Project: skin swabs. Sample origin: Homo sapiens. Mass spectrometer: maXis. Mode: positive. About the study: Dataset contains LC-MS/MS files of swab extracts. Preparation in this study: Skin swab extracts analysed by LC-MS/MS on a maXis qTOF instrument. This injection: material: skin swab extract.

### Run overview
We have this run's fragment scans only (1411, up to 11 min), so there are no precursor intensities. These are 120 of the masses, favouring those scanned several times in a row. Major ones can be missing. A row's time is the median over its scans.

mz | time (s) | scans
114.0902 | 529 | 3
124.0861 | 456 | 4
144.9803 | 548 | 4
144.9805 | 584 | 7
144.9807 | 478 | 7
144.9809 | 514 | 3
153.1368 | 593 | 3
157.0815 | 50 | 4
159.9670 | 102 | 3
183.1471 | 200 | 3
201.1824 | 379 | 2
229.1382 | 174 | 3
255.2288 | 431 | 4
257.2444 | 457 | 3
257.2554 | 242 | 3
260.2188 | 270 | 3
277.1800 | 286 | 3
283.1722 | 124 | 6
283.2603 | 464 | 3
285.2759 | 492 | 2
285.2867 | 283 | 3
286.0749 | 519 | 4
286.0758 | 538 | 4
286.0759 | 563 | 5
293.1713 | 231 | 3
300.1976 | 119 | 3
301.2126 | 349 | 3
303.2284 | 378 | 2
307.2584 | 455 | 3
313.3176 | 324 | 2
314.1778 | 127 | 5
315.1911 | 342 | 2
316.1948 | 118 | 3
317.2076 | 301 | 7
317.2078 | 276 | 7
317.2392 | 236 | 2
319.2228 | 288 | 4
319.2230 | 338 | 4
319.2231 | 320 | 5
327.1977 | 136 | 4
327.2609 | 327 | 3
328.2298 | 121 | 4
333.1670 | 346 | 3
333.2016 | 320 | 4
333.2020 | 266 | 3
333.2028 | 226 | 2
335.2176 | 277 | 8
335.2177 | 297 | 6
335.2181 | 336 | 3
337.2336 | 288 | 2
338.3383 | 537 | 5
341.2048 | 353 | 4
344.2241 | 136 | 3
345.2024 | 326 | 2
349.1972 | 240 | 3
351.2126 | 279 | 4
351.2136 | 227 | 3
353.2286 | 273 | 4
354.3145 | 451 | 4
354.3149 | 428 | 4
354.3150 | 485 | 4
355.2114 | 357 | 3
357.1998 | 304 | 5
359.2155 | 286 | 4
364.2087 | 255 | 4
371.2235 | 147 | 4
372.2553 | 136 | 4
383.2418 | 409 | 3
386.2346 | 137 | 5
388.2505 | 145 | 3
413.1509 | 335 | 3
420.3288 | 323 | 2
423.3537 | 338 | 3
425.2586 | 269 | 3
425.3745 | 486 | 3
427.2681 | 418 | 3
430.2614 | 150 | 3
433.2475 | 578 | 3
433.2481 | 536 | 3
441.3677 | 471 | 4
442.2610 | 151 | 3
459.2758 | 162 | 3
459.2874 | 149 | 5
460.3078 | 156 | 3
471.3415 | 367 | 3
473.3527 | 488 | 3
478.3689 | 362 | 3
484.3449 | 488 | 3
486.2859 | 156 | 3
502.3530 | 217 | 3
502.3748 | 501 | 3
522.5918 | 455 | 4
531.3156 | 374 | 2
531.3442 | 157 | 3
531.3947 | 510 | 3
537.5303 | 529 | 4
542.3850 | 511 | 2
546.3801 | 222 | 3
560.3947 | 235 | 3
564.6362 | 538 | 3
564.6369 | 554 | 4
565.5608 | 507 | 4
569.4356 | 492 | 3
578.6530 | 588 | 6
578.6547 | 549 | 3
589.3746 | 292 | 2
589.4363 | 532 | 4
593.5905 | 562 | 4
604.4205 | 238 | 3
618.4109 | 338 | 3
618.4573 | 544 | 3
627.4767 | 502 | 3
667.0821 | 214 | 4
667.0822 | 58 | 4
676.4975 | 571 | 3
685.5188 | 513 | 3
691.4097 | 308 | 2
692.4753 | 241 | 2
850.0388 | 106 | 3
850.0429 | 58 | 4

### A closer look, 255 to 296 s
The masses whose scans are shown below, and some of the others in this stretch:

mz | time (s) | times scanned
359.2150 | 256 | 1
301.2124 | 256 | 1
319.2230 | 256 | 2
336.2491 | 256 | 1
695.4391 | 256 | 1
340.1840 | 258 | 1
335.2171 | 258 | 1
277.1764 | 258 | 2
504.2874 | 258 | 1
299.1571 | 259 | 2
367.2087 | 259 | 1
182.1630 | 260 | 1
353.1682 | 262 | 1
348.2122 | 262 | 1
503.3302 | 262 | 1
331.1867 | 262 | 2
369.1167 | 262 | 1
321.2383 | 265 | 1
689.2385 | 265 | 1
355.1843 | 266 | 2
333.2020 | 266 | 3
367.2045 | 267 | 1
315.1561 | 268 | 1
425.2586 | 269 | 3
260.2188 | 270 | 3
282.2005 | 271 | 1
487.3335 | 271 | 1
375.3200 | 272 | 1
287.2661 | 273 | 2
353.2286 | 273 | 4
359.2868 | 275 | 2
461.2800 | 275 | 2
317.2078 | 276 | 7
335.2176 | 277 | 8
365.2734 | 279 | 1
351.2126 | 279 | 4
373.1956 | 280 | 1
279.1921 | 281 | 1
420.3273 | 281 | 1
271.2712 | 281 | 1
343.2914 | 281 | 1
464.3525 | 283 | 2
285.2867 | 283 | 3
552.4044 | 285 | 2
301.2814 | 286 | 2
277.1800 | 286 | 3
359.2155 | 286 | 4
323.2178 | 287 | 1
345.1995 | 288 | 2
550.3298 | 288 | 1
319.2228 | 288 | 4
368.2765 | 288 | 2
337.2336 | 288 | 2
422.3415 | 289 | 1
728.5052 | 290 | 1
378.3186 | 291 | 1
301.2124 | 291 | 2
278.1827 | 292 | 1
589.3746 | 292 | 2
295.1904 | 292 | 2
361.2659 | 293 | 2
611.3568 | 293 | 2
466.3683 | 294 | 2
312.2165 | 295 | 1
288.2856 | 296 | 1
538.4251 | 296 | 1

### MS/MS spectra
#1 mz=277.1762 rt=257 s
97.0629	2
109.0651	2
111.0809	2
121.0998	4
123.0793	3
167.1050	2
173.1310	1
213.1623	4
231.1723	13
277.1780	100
Ion formula probably C17H25O3+. Confidence 0.78.
Annotated peaks:
m/z 277.1780 precursor
m/z 231.1723 C16H23O+ (CH2O2 lost)
m/z 213.1623 C16H21+ (CH2O2 + H2O lost)
m/z 173.1310 C13H17+
m/z 167.1050 C10H15O2+
m/z 123.0793 C8H11O+
m/z 121.0998 C9H13+
m/z 111.0809 C7H11O+
m/z 109.0651 C7H9O+
m/z 97.0629 C6H9O+

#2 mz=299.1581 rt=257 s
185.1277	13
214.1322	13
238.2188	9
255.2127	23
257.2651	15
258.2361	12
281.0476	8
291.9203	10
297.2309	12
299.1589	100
Ion formula probably C17H24NaO3+. Another ion of the same compound would help confirm this.

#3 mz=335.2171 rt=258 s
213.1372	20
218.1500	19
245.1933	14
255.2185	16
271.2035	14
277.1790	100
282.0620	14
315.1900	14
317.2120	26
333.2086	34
Ion formula probably C20H31O4+. This scan alone may not settle the call.

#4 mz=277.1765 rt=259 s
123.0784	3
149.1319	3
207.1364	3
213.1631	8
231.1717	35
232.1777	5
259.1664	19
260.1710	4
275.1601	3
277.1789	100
Ion formula C17H25O3+; adduct and structure open. This scan alone may not settle the call. Confidence 0.91.
Annotated peaks:
m/z 277.1789 precursor
m/z 259.1664 C17H23O2+ (H2O lost)
m/z 231.1717 C16H23O+ (CH2O2 lost)
m/z 213.1631 C16H21+ (CH2O2 + H2O lost)
m/z 207.1364 C13H19O2+ (C4H6O lost)
m/z 149.1319 C11H17+
m/z 123.0784 C8H11O+

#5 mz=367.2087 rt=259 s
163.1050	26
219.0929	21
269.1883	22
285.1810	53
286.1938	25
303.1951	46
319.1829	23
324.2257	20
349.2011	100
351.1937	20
Ion formula probably C20H31O6+. This scan alone may not settle the call. Some main peaks are unassigned, so the spectrum may be mixed.

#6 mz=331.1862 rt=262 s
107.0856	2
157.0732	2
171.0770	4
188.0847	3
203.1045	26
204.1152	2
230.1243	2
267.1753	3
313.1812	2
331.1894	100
Likely formula C20H26O4 ([M+H]+, ion C20H27O4+). This scan alone may not settle the call. Confidence 0.77.
Annotated peaks:
m/z 331.1894 precursor
m/z 313.1812 C20H25O3+ (H2O lost)
m/z 267.1753 C19H23O+ (CH2O2 + H2O lost)
m/z 203.1045 C13H15O2+
m/z 107.0856 C8H11+

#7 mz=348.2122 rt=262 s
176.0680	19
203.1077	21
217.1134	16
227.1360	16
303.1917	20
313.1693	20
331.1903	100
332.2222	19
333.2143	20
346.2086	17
Comes out with scan 6, and the two masses fit one molecule, C20H26O4, as [M+H]+ there and [M+NH4]+ here. So this ion is probably C20H30NO4+.

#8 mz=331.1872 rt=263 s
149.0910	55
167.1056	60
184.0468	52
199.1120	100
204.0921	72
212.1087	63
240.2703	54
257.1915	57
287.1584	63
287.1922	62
Ion formula probably C20H27O4+. This scan alone may not settle the call.

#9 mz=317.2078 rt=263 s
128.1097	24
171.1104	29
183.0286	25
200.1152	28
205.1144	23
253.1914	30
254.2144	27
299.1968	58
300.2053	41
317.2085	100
Ion formula C20H29O3+; adduct and structure open. This scan alone may not settle the call. Some main peaks are unassigned, so the spectrum may be mixed.

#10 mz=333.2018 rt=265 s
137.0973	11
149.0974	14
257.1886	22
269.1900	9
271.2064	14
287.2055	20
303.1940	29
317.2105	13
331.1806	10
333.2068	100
Ion formula C20H29O4+; adduct and structure open. This scan alone may not settle the call.

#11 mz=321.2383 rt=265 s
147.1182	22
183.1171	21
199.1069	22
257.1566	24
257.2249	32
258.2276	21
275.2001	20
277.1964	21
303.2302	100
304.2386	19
Ion formula C20H33O3+; adduct and structure open. This scan alone may not settle the call. Some main peaks are unassigned, so the spectrum may be mixed.

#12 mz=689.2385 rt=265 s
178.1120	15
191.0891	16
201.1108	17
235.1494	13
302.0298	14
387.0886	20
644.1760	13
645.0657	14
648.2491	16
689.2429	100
Precursor loses C2H7N to 644.1760. No confident formula. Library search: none.

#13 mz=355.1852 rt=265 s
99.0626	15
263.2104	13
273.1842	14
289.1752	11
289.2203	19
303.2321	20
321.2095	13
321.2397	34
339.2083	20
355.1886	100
Ion formula probably C20H28NaO4+. Another ion of the same compound would help confirm this.

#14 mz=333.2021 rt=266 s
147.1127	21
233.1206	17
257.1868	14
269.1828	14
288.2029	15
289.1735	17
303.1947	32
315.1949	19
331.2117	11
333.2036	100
Ion formula C20H29O4+; adduct and structure open. This scan alone may not settle the call.

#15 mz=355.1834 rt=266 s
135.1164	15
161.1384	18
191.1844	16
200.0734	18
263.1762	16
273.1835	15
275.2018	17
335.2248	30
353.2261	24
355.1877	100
Ion formula probably C20H28NaO4+. Another ion of the same compound would help confirm this.

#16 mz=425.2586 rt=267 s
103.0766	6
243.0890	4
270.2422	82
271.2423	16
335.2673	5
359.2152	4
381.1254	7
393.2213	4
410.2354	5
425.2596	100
Likely formula C20H38N2O6 ([M+Na]+, ion C20H38N2NaO6+). This scan alone may not settle the call. Confidence 0.71.
Possible structures for C20H38N2O6 [M+Na]+ (probability):
CCCCCCCCCCCC(=O)N(CCO)CCN(CC(=O)O)CC(=O)O: 0.29
CCCCCCCCCCCCN(CCN(CC(=O)O)CC(=O)O)CC(=O)O: 0.04
something else: 0.67
Annotated peaks:
m/z 425.2596 precursor
m/z 270.2422 C16H32NO2+
m/z 103.0766 C5H11O2+

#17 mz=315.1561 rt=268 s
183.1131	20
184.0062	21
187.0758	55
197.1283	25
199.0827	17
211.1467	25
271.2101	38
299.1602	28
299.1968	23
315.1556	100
Ion formula probably C17H24NaO4+.

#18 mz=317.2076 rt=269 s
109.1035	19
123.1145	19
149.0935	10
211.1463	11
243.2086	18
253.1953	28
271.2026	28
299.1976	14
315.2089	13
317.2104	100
Ion formula C20H29O3+; adduct and structure open. This scan alone may not settle the call.

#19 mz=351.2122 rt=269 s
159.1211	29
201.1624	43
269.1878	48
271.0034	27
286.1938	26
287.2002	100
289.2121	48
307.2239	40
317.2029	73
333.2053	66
Ion formula C20H31O5+; adduct and structure open. This scan alone may not settle the call.

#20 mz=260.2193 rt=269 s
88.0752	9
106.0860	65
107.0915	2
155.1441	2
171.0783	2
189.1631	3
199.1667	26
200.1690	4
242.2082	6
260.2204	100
[M+H]+ of C14H29NO3, probably N,N-bis(2-hydroxyethyl)decanamide, CCCCCCCCCC(=O)N(CCO)CCO. Confidence 0.77. Class: Fatty Acyls.
Possible structures for C14H29NO3 [M+H]+ (probability):
N,N-bis(2-hydroxyethyl)decanamide, CCCCCCCCCC(=O)N(CCO)CCO: 0.77
something else: 0.23
Annotated peaks:
m/z 260.2204 precursor
m/z 242.2082 C14H28NO2+ (H2O lost)
m/z 199.1667 C12H23O2+ (C2H7NO lost)
m/z 189.1631 C14H21+
m/z 106.0860 C4H12NO2+ (piece *N(CCO)CCO)
m/z 88.0752 C4H10NO+

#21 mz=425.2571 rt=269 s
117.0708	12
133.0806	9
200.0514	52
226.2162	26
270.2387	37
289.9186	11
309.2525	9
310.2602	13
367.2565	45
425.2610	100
Ion formula probably C20H38N2NaO6+. This scan alone may not settle the call. Confidence 0.73.
Possible structures for C20H38N2O6 [M+Na]+ (probability):
CCCCCCCCCCCC(=O)N(CCO)CCN(CC(=O)O)CC(=O)O: 0.29
CCCCCCCCCCCCN(CCN(CC(=O)O)CC(=O)O)CC(=O)O: 0.04
something else: 0.67
Annotated peaks:
m/z 425.2610 precursor
m/z 226.2162 C14H28NO+
m/z 117.0708 C9H9+

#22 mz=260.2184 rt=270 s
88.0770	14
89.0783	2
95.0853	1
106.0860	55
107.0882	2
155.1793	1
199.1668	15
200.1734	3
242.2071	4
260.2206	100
[M+H]+ of C14H29NO3, probably N,N-bis(2-hydroxyethyl)decanamide, CCCCCCCCCC(=O)N(CCO)CCO. Confidence 0.77. Class: Fatty Acyls.
Possible structures for C14H29NO3 [M+H]+ (probability):
N,N-bis(2-hydroxyethyl)decanamide, CCCCCCCCCC(=O)N(CCO)CCO: 0.77
something else: 0.23
Annotated peaks:
m/z 260.2206 precursor
m/z 199.1668 C12H23O2+ (C2H7NO lost)
m/z 106.0860 C4H12NO2+ (piece *N(CCO)CCO)
m/z 88.0770 C4H10NO+

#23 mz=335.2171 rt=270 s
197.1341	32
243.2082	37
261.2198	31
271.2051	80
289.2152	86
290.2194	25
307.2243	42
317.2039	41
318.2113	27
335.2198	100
Likely formula C20H30O4 ([M+H]+, ion C20H31O4+). This scan alone may not settle the call. Confidence 0.74.
Annotated peaks:
m/z 335.2198 precursor
m/z 307.2243 C19H31O3+ (CO lost)
m/z 289.2152 C19H29O2+ (CH2O2 lost)
m/z 271.2051 C19H27O+ (CH2O2 + H2O lost)
m/z 261.2198 C18H29O+ (C2H2O3 lost)
m/z 243.2082 C18H27+ (C2H4O4 lost)

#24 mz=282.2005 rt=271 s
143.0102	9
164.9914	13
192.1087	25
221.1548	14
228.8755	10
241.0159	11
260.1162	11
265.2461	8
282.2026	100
Appears at about the same time as scan 20, and the two masses fit one molecule, C14H29NO3, as [M+H]+ there and [M+Na]+ here. The ion is then C14H29NNaO3+.

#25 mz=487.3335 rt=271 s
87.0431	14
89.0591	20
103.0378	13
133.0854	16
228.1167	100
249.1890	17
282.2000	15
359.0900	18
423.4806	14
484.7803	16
Low-mass fragments fit 103.0378 C4H7O3+, 89.0591 C4H9O2+, 87.0431 C4H7O2+. Possible markers: 89.0591 (polyethylene glycol unit). No confident formula. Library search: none.

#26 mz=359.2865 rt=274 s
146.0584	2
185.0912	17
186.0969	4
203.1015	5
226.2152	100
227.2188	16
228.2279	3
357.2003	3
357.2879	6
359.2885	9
Ion formula probably C19H39N2O4+. Confidence 0.73.
Possible structures for C19H38N2O4 [M+H]+ (probability):
CCCCCCCCCCCC(=O)NCCN(CCO)C(C)C(=O)O: 0.14
CCCCCCCCCCCC(=O)NCCN(CCO)CCC(=O)O: 0.11
something else: 0.75
Annotated peaks:
m/z 359.2885 precursor
m/z 226.2152 C14H28NO+
m/z 203.1015 C8H15N2O4+
m/z 185.0912 C8H13N2O3+

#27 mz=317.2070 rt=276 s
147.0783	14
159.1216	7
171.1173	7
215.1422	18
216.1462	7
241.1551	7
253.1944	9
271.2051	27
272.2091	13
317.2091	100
Ion formula C20H29O3+; adduct and structure open. This scan alone may not settle the call.

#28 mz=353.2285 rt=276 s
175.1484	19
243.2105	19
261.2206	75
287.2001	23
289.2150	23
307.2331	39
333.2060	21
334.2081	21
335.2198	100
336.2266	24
Likely formula C20H32O5 ([M+H]+, ion C20H33O5+). This scan alone may not settle the call. Confidence 0.72.
Annotated peaks:
m/z 335.2198 C20H31O4+ (H2O lost)
m/z 289.2150 C19H29O2+ (CH2O2 + H2O lost)
m/z 287.2001 C19H27O2+
m/z 261.2206 C18H29O+ (C2H4O4 lost)
m/z 243.2105 C18H27+
m/z 175.1484 C13H19+

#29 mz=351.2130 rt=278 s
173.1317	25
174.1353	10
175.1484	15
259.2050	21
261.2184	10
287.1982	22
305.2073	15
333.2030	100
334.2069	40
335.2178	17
Ion formula C20H31O5+; adduct and structure open. This scan alone may not settle the call. Confidence 0.96.
Annotated peaks:
m/z 333.2030 C20H29O4+ (H2O lost)
m/z 305.2073 C19H29O3+ (CH2O2 lost)
m/z 287.1982 C19H27O2+ (CH2O2 + H2O lost)
m/z 261.2184 C18H29O+ (C2H2O4 lost)
m/z 259.2050 C18H27O+ (C2H4O4 lost)
m/z 175.1484 C13H19+
m/z 173.1317 C13H17+

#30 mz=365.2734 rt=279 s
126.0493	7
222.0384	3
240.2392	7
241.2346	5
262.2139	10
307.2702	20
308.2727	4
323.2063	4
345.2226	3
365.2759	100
Ion formula probably C19H38N2NaO3+. This scan alone may not settle the call.

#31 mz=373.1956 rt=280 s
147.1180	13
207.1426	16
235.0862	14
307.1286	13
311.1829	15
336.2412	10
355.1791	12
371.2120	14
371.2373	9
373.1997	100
Ion formula C20H30NaO5+; adduct and structure open. Another ion of the same compound would help confirm this.

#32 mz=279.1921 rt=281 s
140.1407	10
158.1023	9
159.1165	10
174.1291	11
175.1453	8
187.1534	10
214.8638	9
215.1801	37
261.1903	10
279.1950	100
Ion formula probably C17H27O3+. This scan alone may not settle the call.

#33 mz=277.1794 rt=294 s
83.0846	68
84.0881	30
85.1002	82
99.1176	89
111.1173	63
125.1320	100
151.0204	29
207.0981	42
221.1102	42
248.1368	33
Ion formula C17H25O3+; adduct and structure open. Confidence 0.93.
Possible structures for C17H24O3 [M+H]+ (probability):
cyclandelate, CC1CC(OC(=O)C(O)c2ccccc2)CC(C)(C)C1: 0.16
something else: 0.84
Annotated peaks:
m/z 125.1320 C9H17+
m/z 111.1173 C8H15+
m/z 99.1176 C7H15+
m/z 85.1002 C6H13+
m/z 83.0846 C6H11+

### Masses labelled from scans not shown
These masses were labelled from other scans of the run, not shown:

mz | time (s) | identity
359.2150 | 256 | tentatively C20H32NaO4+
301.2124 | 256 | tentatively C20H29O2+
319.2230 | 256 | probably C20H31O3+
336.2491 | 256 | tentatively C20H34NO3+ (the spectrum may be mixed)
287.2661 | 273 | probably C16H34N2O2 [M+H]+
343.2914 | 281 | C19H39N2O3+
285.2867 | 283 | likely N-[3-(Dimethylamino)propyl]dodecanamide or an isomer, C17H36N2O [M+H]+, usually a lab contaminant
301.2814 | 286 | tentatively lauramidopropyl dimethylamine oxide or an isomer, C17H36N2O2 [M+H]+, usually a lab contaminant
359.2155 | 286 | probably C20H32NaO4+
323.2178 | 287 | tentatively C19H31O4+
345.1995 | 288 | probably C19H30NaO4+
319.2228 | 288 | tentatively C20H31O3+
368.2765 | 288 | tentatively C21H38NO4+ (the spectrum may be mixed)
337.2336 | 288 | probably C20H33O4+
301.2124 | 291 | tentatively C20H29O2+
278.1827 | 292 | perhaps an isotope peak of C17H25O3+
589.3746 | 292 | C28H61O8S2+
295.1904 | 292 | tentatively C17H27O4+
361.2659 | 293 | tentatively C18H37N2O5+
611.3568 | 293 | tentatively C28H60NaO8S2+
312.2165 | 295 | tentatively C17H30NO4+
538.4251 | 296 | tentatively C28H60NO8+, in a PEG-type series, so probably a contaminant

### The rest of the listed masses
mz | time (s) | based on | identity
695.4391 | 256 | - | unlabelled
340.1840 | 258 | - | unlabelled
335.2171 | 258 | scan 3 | tentatively C20H31O4+
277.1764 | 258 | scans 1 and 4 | tentatively C17H25O3+
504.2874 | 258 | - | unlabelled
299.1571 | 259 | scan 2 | tentatively C17H24NaO3+
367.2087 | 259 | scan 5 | tentatively C20H31O6+ (the spectrum may be mixed)
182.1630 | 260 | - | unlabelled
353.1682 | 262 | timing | probably [M+Na]+ of the molecule that gives 331.1867 (C20H26O4)
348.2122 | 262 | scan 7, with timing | probably [M+NH4]+ of the molecule that gives 331.1867 (C20H26O4)
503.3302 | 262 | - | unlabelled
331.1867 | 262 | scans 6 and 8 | probably C20H26O4 [M+H]+
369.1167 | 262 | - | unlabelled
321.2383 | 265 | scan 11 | probably C20H33O3+ (the spectrum may be mixed)
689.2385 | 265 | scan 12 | unlabelled
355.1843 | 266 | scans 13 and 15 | tentatively C20H28NaO4+
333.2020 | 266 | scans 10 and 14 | probably C20H29O4+
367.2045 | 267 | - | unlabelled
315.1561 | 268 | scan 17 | tentatively C17H24NaO4+
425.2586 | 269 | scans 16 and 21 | probably C20H38N2O6 [M+Na]+
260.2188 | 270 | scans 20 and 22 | likely N,N-bis(2-hydroxyethyl)decanamide, C14H29NO3 [M+H]+, usually a lab contaminant
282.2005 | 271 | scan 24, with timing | probably [M+Na]+ of the molecule that gives 260.2188 (likely N,N-bis(2-hydroxyethyl)decanamide), usually a lab contaminant
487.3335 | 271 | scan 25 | unlabelled
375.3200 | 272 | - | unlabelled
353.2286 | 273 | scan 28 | probably C20H32O5 [M+H]+
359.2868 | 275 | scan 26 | tentatively C19H39N2O4+
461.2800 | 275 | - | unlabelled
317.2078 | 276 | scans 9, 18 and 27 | probably C20H29O3+ (the spectrum may be mixed)
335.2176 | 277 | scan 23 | probably C20H30O4 [M+H]+
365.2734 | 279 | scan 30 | tentatively C19H38N2NaO3+
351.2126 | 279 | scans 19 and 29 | probably C20H31O5+
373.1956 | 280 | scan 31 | probably C20H30NaO5+
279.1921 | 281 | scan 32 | tentatively C17H27O3+
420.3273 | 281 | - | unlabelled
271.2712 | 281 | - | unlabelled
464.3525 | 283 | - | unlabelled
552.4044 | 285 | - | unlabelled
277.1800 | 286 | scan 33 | C17H25O3+
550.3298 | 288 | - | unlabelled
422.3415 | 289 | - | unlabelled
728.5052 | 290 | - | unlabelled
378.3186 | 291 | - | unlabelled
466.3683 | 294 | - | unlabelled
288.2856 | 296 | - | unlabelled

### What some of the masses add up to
- At 262 s, 3 masses probably come from one molecule, C20H26O4: 331.1867 [M+H]+, 353.1682 [M+Na]+ and 348.2122 [M+NH4]+.
- At 270 s, 2 masses probably come from one molecule, likely N,N-bis(2-hydroxyethyl)decanamide (C14H29NO3), usually a lab contaminant: 260.2188 [M+H]+ and 282.2005 [M+Na]+.